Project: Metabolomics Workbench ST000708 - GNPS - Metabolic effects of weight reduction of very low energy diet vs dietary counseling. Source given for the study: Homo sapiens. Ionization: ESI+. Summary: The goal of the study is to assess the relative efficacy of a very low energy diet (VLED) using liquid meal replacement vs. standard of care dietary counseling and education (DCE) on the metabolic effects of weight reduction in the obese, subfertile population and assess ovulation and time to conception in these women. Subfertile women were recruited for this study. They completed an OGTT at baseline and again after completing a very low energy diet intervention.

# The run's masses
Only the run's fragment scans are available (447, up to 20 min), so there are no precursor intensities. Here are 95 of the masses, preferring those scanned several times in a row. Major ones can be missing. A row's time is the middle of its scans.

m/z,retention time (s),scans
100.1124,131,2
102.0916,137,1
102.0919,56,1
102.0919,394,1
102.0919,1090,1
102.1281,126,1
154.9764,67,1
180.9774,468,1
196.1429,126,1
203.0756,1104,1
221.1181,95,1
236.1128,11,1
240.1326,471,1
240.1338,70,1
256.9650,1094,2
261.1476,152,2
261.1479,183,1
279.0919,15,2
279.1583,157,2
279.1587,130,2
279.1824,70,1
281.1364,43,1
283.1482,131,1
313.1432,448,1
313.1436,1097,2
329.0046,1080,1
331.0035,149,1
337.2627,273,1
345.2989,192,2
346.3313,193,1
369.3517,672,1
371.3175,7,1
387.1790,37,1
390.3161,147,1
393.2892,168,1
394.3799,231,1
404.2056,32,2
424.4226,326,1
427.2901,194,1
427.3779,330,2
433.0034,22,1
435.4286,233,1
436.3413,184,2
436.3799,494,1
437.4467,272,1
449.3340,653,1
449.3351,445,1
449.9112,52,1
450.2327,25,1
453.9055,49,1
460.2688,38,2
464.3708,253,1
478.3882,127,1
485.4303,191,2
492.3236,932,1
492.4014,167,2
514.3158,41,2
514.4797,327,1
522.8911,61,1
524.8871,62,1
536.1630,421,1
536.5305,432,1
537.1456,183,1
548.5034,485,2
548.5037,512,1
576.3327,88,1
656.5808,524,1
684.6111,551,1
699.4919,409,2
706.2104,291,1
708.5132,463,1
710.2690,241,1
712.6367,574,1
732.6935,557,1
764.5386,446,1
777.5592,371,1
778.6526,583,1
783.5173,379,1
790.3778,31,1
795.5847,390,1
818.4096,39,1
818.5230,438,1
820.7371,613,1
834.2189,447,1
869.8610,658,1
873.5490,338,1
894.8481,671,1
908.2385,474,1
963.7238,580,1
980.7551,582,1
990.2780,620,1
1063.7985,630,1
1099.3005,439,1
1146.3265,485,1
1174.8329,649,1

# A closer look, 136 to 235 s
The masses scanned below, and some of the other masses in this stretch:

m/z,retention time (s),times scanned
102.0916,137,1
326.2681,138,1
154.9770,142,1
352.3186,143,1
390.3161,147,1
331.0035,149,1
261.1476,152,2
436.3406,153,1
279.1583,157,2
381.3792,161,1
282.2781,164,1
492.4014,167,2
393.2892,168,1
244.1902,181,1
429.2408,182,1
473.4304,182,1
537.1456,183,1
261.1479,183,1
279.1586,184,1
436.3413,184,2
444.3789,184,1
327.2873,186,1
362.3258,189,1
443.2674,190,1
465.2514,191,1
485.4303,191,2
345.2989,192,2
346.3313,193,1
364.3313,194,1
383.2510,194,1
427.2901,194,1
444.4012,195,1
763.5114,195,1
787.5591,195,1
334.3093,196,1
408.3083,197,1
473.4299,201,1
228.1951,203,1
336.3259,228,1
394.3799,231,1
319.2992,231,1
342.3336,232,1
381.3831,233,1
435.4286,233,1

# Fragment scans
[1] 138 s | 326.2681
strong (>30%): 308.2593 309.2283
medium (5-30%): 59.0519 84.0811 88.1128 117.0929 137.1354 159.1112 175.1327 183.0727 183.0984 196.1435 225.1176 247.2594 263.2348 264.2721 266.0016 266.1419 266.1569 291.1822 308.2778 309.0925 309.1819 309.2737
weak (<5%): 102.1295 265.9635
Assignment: The ion is C19H36NO3+.

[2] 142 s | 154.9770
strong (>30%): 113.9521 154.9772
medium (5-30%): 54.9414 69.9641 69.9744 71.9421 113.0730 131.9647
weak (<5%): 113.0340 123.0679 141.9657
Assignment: Likely inorganic or metal-containing ion. Estimated probability 0.80.

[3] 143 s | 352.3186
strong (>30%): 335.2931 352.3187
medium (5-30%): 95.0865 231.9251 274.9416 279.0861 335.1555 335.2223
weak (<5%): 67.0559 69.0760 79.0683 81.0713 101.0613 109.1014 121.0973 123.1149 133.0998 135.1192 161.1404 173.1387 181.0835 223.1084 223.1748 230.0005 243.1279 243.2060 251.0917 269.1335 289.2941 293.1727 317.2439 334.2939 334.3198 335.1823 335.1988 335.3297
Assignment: Ion formula probably C22H42NO2+. A better scan would help confirm this. Estimated probability 0.81.
Annotated peaks: 352.3187: C22H42NO2+ (precursor); 335.2931: C22H39O2+ (NH3 lost); 109.1014: C8H13+

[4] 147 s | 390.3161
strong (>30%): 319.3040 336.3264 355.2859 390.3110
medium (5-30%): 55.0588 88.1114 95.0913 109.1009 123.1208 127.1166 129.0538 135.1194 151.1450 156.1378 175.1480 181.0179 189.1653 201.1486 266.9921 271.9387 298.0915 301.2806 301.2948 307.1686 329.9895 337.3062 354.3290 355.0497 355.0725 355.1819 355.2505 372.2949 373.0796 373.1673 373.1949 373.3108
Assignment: Small ions: 109.1009 C8H13+, 88.1114 C5H14N+.

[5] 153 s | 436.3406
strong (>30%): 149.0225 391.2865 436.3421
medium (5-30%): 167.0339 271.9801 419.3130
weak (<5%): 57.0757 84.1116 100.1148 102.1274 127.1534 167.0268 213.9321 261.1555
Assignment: Ion formula probably C26H46NO4+. This spectrum alone may not be enough to confirm it. Estimated probability 0.65.
Annotated peaks: 436.3421: C26H46NO4+ (precursor); 419.3130: C26H43O4+ (NH3 lost); 167.0339: C8H7O4+; 149.0225: C8H5O3+

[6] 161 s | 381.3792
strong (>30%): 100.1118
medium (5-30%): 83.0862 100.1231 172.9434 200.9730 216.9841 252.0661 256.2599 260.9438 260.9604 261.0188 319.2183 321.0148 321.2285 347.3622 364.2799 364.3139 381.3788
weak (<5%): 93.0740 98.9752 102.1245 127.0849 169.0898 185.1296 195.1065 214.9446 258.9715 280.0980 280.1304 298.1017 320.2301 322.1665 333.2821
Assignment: Small ions: 100.1118 C6H14N+, 83.0862 C6H11+.

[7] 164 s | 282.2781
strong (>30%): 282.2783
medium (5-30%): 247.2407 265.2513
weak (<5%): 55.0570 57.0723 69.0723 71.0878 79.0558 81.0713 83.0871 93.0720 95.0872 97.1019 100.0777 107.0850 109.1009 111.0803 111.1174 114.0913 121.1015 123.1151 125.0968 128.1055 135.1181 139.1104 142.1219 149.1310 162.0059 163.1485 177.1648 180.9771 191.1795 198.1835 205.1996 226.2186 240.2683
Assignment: C18H36NO+; most likely C18H35NO as [M+H]+. No structure assigned. Estimated probability 0.87.
Annotated peaks: 282.2783: C18H36NO+ (precursor); 265.2513: C18H33O+ (NH3 lost); 247.2407: C18H31+ (H2O + NH3 lost); 240.2683: C16H34N+ (C2H2O lost); 142.1219: C8H16NO+; 125.0968: C8H13O+; 121.1015: C9H13+; 114.0913: C6H12NO+; 111.1174: C8H15+; 111.0803: C7H11O+; 109.1009: C8H13+; 107.0850: C8H11+; 97.1019: C7H13+

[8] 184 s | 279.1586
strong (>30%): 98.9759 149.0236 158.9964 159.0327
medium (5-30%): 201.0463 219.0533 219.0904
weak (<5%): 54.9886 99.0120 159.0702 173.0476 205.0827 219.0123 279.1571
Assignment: Likely calcium adduct ion: CaC10H27N2O4+. Estimated probability 0.73.

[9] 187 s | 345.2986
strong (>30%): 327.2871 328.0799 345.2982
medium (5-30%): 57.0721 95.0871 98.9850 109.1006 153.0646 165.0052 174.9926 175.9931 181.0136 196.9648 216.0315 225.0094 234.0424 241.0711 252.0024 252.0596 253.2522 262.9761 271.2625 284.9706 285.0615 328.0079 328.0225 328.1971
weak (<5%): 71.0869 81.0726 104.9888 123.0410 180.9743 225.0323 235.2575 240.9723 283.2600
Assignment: The ion is C20H41O4+. A better scan would help confirm this. Much of the strong signal is not assigned to this ion.

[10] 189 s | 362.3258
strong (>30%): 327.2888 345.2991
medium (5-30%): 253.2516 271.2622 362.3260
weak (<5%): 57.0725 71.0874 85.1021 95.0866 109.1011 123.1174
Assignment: Likely the lipid MG 17:0 (C20H40O4, [M+NH4]+). Estimated probability 0.83.
Annotated peaks: 362.3260: C20H44NO4+ (precursor); 345.2991: C20H41O4+ (NH3 lost); 327.2888: C20H39O3+ (H2O + NH3 lost); 271.2622: C17H35O2+ (C3H9NO2 lost); 253.2516: C17H33O+

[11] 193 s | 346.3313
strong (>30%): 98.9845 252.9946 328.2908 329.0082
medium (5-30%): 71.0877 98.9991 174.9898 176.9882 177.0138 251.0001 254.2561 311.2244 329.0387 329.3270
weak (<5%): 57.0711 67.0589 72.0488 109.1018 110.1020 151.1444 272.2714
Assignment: Ion formula probably C20H44NO3+. Another ion of the same compound would help confirm this. Much of the strong signal is not assigned to this ion.

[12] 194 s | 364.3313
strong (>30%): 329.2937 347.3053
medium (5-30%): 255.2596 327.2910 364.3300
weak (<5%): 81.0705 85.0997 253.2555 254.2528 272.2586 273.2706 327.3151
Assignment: Ion formula probably C22H42N3O+. Another ion of the same compound would help confirm this. Estimated probability 0.81.
Annotated peaks: 364.3300: C22H42N3O+ (precursor); 347.3053: C22H39N2O+ (NH3 lost); 329.2937: C22H37N2+ (H2O + NH3 lost)

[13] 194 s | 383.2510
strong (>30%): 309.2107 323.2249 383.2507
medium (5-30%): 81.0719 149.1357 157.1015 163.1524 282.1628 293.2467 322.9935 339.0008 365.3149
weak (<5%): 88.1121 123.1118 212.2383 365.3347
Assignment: Small ions: 157.1015 C12H13+, 88.1121 C5H14N+.

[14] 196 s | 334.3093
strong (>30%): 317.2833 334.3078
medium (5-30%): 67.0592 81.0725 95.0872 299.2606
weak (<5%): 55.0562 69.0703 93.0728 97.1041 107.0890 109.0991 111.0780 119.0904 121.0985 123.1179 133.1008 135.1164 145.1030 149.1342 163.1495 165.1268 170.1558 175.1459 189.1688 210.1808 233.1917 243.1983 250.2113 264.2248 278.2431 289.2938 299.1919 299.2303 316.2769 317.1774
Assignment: Formula candidates: C22H40NO+ 0.65. If right, neutral C22H39NO, [M+H]+. Assuming C22H40NO+: assigned product ions: 317.2833 C22H37O+, 135.1164 C10H15+, 133.1008 C10H13+, 69.0703 C5H9+. Losses from the precursor: NH3 to 317.2833.

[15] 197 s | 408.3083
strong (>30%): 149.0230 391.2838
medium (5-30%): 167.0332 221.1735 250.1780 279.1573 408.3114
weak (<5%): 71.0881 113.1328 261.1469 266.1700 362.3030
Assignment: C24H42NO4+; most likely C24H38O4 as [M+NH4]+. No structure assigned. Estimated probability 0.87. Class: Benzene and substituted derivatives.
Annotated peaks: 408.3114: C24H42NO4+ (precursor); 391.2838: C24H39O4+ (NH3 lost); 279.1573: C16H23O4+; 221.1735: C11H25O4+; 167.0332: C8H7O4+; 149.0230: C8H5O3+

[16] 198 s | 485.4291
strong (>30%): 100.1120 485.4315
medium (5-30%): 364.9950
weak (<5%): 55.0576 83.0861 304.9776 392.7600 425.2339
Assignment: Formula candidates: C28H57N2O4+ 0.38. Small ions: 100.1120 C6H14N+, 83.0861 C6H11+.

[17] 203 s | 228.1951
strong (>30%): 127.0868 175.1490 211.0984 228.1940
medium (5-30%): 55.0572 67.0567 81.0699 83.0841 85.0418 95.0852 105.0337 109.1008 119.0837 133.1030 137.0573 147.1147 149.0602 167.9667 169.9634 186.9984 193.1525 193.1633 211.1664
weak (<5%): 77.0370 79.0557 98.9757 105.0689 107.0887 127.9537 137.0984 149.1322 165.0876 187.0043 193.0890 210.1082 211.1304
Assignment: The ion is C13H26NO2+. A better scan would help confirm this.

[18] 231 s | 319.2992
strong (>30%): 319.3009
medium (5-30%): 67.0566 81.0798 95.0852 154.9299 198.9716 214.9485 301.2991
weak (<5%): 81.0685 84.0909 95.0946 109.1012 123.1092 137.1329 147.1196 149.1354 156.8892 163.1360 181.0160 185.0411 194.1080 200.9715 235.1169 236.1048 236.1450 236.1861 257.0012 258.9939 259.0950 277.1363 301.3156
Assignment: Ion formula probably C22H39O+. A better scan would help confirm this.

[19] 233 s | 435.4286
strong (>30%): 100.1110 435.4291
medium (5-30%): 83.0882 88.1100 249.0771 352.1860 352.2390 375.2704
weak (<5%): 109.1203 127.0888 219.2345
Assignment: Ion formula probably C28H55N2O+. A better scan would help confirm this. Estimated probability 0.65.
Annotated peaks: 435.4291: C28H55N2O+ (precursor); 100.1110: C6H14N+

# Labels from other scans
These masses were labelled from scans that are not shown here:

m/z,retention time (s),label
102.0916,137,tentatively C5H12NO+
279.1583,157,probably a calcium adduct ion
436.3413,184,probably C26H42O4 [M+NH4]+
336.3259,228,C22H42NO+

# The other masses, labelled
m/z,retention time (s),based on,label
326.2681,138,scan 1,probably C19H36NO3+
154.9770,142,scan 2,probably an inorganic or metal-containing ion
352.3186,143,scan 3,tentatively C22H42NO2+
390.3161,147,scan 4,unassigned
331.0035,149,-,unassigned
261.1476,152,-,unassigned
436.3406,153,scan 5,tentatively C26H46NO4+
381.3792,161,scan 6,unassigned
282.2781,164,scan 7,probably C18H35NO [M+H]+
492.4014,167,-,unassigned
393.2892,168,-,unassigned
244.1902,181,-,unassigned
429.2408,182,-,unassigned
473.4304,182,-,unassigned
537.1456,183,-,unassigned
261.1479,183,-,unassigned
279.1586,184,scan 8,probably a calcium adduct ion
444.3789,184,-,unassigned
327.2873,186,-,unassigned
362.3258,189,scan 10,"likely MG 17:0, C20H40O4 [M+NH4]+"
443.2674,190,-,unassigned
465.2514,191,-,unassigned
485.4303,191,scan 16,unassigned
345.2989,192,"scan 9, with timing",probably [M+H]+ of the molecule that gives 362.3258 (likely MG 17:0)
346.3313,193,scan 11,tentatively C20H44NO3+ (the spectrum may be mixed)
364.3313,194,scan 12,tentatively C22H42N3O+
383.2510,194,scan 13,unassigned
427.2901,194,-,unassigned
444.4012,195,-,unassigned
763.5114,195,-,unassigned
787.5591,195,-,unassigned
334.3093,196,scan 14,unassigned
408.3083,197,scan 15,probably C24H38O4 [M+NH4]+
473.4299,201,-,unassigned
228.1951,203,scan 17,probably C13H26NO2+
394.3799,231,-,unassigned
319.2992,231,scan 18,tentatively C22H39O+
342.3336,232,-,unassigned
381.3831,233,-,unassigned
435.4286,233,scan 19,tentatively C28H55N2O+

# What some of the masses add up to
- At 189 s, 2 masses probably come from one molecule, likely MG 17:0 (C20H40O4): 362.3258 [M+NH4]+ and 345.2989 [M+H]+.